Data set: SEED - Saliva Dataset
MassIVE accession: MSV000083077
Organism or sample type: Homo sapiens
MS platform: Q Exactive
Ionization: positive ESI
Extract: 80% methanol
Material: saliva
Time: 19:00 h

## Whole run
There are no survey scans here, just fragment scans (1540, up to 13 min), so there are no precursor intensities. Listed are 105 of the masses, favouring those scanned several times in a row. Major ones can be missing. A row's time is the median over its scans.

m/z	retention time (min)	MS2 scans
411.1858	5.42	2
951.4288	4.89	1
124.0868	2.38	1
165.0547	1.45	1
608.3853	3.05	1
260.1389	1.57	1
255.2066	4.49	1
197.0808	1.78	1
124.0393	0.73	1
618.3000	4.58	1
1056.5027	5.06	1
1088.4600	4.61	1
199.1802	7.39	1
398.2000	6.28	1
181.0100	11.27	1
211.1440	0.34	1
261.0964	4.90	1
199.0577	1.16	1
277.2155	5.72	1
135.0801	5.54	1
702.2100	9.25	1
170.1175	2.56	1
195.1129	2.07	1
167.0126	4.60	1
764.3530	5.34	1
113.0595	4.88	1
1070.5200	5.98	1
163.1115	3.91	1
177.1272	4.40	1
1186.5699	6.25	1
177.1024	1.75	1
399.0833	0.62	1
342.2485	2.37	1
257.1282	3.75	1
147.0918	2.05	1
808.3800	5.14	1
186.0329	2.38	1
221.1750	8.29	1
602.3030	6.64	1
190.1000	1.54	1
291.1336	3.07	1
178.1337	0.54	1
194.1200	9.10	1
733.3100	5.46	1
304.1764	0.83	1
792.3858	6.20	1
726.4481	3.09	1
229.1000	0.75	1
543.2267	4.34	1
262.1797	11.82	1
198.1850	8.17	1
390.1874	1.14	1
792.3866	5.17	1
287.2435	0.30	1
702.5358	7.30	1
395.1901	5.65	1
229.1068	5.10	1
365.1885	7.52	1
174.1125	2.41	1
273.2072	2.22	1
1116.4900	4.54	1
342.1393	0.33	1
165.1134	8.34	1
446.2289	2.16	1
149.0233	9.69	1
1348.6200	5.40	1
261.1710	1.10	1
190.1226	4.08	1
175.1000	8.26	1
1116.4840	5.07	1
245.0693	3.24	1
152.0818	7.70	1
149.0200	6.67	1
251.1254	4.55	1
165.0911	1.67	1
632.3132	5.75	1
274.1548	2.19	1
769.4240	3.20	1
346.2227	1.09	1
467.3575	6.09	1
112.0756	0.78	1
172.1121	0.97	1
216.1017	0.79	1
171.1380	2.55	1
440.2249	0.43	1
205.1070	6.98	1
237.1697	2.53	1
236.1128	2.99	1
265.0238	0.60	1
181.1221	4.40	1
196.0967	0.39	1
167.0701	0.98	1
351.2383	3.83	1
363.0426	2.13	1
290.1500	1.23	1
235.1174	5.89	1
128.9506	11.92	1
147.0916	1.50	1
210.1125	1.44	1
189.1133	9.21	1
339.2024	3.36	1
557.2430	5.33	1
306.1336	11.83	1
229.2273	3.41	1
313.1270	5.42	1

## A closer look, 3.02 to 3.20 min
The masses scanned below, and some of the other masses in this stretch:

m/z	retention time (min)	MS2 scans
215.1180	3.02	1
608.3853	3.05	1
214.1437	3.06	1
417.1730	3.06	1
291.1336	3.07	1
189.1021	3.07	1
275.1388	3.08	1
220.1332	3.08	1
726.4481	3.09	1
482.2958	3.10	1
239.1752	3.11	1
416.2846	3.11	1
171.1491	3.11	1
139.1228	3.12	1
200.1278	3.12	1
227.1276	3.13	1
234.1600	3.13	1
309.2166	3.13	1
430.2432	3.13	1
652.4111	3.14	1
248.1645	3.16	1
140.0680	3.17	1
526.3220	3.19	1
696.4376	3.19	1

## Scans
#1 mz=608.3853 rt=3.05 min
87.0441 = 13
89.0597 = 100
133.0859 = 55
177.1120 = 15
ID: Fragments: 177.1120 C8H17O4+, 133.0859 C6H13O3+, 89.0597 C4H9O2+, 87.0441 C4H7O2+. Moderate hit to HO-PEG13-OH, O(CCOCCO)CCOCCOCCOCCOCCOCCOCCOCCOCCOCCOCCO; C26H54O14 as [M+NH4]+. The formula is firmer than the structure.

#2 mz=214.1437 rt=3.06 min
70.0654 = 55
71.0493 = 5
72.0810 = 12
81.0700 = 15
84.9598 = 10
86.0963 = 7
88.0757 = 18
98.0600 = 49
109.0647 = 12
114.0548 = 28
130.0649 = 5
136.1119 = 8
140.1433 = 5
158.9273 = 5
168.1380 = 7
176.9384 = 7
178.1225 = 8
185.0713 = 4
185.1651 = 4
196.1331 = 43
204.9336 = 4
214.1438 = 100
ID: Fragment formulas: 196.1331 C11H18NO2+, 114.0548 C5H8NO2+, 98.0600 C5H8NO+, 70.0654 C4H8N+. The ion is C11H20NO3+.

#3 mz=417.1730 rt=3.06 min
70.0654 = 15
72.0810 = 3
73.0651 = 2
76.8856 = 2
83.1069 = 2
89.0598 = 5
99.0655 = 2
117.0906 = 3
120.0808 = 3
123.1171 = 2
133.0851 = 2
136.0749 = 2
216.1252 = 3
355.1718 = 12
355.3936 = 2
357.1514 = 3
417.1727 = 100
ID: Neutral losses: C2H4O2 to 357.1514. Fragments with one fitting formula: 120.0808 C8H10N+, 89.0598 C4H9O2+, 73.0651 C4H9O+, 72.0810 C4H10N+, 70.0654 C4H8N+. Commonly read as 120.0808 (phenylalanine immonium), 89.0598 (polyethylene glycol unit), 70.0654 (proline immonium), though other structures fit. No confident formula. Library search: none.

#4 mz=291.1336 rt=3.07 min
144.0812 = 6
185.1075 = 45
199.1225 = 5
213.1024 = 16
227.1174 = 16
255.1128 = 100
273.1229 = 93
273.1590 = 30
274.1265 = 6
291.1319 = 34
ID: Ion C15H19N2O4+, likely [M+H]+ of C15H18N2O4; structure open.
Ranked candidates for C15H18N2O4 [M+H]+: Cn1c(CCCO)c(CO)c2c1C(=O)C=C(N1CC1)C2=O 8%; O=C(O)CCC(NCCc1c[nH]c2ccccc12)C(=O)O 5%; O=C(O)CC(O)CC(=O)NCCc1c[nH]c2ccccc12 (in silico) 4%; none of these 83%

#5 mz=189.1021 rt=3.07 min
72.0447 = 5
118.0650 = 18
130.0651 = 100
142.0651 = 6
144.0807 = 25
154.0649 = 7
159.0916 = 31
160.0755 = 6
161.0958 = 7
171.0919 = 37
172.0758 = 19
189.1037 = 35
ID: Peaks explained: 171.0919 C11H11N2+, 159.0916 C10H11N2+, 144.0807 C10H10N+, 130.0651 C9H8N+. Ion C11H13N2O+, likely [M+H]+ of C11H12N2O; structure open. Likely class: Indoles and derivatives.
Ranked candidates for C11H12N2O [M+H]+: 2-(1H-indol-3-ylmethylamino)acetaldehyde, O=CCNCc1c[nH]c2ccccc12 7%; 2-amino-3-(1H-indol-3-yl)propanal, NC(C=O)Cc1c[nH]c2ccccc12 5%; none of these 88%

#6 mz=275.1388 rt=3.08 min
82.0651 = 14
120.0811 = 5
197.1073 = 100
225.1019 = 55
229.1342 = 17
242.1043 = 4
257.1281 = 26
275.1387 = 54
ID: Neutral losses: H2O to 257.1281, CH2O2 to 229.1342. Peaks explained: 225.1019 C14H13N2O+, 197.1073 C13H13N2+. [M+H]+ of C15H18N2O3; best candidate, uncertain: Terezine A, COc1nc(C(C)C)c(=O)[nH]c1C(O)c1ccccc1.
Ranked candidates for C15H18N2O3 [M+H]+: Terezine A, COc1nc(C(C)C)c(=O)[nH]c1C(O)c1ccccc1 64%; Gallaecimonamide C, COC12CCCN1C(=O)C(Cc1ccccc1)NC2=O 3%; none of these 33%

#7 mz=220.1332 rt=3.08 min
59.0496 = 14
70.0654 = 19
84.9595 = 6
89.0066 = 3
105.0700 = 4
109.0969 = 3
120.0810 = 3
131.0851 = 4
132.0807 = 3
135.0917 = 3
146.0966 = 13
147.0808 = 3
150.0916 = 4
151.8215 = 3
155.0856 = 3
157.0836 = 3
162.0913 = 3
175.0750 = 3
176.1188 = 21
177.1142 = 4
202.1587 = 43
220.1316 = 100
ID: Fragments with one fitting formula: 150.0916 C9H12NO+, 146.0966 C10H12N+, 105.0700 C8H9+, 70.0654 C4H8N+, 59.0496 C3H7O+. Commonly read as 70.0654 (proline immonium), though other structures fit. No confident formula. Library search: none.

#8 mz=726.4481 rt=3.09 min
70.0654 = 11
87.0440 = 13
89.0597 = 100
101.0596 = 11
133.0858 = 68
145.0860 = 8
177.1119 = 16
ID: Ion C31H68NO17+, likely [M+NH4]+ of C31H64O17; structure open. Likely class: Glycerolipids.
Ranked candidates for C31H64O17 [M+NH4]+: OCCOCCOCCOCCOCCOCCOCCOCC(O)COCCOCCOCCOCCOCCOCCOCCO (in silico) 7%; OCCOCCOCCOCCOCCOCCOCCOCCOCC(O)COCCOCCOCCOCCOCCOCCO (in silico) 3%; none of these 90%

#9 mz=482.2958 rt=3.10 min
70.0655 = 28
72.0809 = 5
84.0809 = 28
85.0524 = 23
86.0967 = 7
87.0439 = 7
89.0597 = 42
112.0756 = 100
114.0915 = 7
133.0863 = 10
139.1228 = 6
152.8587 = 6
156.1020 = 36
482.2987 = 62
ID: Fragments with one fitting formula: 156.1020 C8H14NO2+, 112.0756 C6H10NO+, 89.0597 C4H9O2+, 84.0809 C5H10N+, 70.0655 C4H8N+. Commonly read as 89.0597 (polyethylene glycol unit), 84.0809 (lysine or pipecolate immonium), 70.0655 (proline immonium), though other structures fit. Candidate ion formulas, none certain: C22H44NO10+ 0.83. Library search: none.

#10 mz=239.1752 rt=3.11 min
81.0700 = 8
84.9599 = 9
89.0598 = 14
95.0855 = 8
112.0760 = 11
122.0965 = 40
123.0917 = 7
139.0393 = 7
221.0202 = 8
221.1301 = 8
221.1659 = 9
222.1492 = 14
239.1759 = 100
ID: The ion is C13H23N2O2+.
Ranked candidates: C=C1CCN2CCC(OC(=O)C(C)=CC)C12 as [M+NH4]+ 16%; CC=C(C)C(=O)OC1CC2C=CC(C1)N2C as [M+NH4]+ 7%; tert-butyl N-[(4-cyanocyclohexyl)methyl]carbamate, CC(C)(C)OC(=O)NCC1CCC(C#N)CC1 as [M+H]+ 5%; none of these 72%

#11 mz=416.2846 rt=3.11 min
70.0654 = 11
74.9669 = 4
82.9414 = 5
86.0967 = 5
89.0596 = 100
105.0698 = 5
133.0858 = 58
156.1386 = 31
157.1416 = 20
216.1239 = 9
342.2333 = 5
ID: The ion is C18H42NO9+. Likely class: Organooxygen compounds. This scan alone may not settle the call.

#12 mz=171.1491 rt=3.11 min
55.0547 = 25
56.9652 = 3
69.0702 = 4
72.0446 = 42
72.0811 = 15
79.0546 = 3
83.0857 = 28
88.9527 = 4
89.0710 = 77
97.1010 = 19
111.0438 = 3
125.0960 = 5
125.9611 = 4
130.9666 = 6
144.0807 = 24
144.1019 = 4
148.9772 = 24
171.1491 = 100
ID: Ion C9H19N2O+, likely [M+H]+ of C9H18N2O; structure open.
Ranked candidates for C9H18N2O [M+H]+: 3-Cyclohexyl-1,1-dimethylurea, CN(C)C(=O)NC1CCCCC1 26%; none of these 74%

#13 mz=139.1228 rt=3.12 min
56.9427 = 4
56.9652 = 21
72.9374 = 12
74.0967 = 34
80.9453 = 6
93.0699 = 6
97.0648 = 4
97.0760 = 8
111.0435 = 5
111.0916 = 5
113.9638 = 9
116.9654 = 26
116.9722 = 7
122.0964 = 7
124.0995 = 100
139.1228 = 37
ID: The ion is C8H15N2+. Possibly formed in the source.

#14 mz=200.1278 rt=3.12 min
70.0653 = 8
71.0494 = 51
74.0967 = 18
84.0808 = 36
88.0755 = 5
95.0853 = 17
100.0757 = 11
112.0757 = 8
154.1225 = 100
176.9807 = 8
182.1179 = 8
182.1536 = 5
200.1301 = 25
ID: The ion is C10H18NO3+.
Ranked candidates for C10H17NO3 [M+H]+: CC(C)CC1=NC(C)(C(C)O)OC1=O 15%; none of these 85%

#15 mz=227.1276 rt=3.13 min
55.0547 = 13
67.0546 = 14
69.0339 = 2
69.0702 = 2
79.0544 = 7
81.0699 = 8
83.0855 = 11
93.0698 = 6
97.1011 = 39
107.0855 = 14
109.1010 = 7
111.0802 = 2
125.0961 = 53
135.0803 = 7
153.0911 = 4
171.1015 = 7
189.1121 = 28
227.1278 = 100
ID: Assigned product ions: 189.1121 C9H17O4+, 125.0961 C8H13O+, 97.1011 C7H13+, 67.0546 C5H7+. The ion is C12H19O4+.

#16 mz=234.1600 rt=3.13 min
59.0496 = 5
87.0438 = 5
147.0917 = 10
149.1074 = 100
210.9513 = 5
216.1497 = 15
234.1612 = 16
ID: Peaks explained: 216.1497 C13H18N3+, 149.1074 C9H13N2+. Ion C13H20N3O+, likely [M+H]+ of C13H19N3O; structure open.

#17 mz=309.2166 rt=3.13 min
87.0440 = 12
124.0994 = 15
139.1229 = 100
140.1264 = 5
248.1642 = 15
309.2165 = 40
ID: Assigned product ions: 248.1642 C15H22NO2+, 139.1229 C8H15N2+, 87.0440 C4H7O2+. Ion formula probably C17H29N2O3+.

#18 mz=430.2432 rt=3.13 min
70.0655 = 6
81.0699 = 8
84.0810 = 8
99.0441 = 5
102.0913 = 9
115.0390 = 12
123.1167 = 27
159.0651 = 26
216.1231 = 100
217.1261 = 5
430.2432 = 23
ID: Assigned product ions: 216.1231 C10H18NO4+, 123.1167 C9H15+. Likely COC(=O)CCC(=O)OCCN1C(C)(C)CC(OC(=O)CCC(=O)OC)CC1(C)C (C21H35NO8, [M+H]+). Likely class: Carboxylic acids and derivatives.
Ranked candidates for C21H35NO8 [M+H]+: COC(=O)CCC(=O)OCCN1C(C)(C)CC(OC(=O)CCC(=O)OC)CC1(C)C 78%; none of these 22%

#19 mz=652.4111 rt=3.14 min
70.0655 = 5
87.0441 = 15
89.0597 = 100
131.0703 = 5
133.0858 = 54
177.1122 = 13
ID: Assigned product ions: 133.0858 C6H13O3+, 89.0597 C4H9O2+. Tentative: HO-PEG14-OH (C28H58O15, [M+NH4]+), OCCOCCOCCOCCOCCOCCOCCOCCOCCOCCOCCOCCOCCOCCO, or a close isomer.

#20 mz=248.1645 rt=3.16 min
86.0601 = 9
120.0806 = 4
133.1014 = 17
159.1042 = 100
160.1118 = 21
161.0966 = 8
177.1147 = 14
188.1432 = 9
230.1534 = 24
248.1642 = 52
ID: The ion is C15H22NO2+.

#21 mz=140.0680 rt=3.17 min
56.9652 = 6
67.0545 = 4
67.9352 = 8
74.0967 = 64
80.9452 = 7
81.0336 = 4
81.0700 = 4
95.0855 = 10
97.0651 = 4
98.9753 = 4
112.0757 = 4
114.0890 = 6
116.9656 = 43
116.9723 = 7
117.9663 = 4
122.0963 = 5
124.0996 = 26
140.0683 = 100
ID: The ion is C5H11NNaO2+. This ion alone may not settle the call.

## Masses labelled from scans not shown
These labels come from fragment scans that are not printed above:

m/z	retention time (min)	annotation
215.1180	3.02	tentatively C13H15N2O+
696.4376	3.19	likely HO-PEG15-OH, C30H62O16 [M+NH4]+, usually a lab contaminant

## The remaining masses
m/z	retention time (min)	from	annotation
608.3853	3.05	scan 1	tentatively HO-PEG13-OH or an isomer, C26H54O14 [M+NH4]+, usually a lab contaminant
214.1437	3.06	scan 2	C11H20NO3+
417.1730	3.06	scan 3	not assigned
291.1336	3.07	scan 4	probably C15H18N2O4 [M+H]+
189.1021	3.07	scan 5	probably C11H12N2O [M+H]+
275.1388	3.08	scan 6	tentatively Terezine A, C15H18N2O3 [M+H]+
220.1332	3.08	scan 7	not assigned
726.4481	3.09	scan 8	probably C31H64O17 [M+NH4]+, in a PEG-type series, so probably a contaminant
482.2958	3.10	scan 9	not assigned
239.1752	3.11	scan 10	C13H23N2O2+
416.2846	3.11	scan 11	probably C18H42NO9+
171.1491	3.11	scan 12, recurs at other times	probably C9H18N2O [M+H]+ (perhaps background, or a peak's tail)
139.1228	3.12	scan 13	C8H15N2+
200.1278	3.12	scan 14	C10H18NO3+
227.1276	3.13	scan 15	C12H19O4+
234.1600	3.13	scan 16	probably C13H19N3O [M+H]+
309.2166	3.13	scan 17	tentatively C17H29N2O3+
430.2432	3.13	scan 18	likely COC(=O)CCC(=O)OCCN1C(C)(C)CC(OC(=O)CCC(=O)OC)CC1(C)C, C21H35NO8 [M+H]+, usually a lab contaminant
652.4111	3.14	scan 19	tentatively HO-PEG14-OH or an isomer, C28H58O15 [M+NH4]+, usually a lab contaminant
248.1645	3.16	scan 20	C15H22NO2+
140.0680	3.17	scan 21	probably C5H11NNaO2+
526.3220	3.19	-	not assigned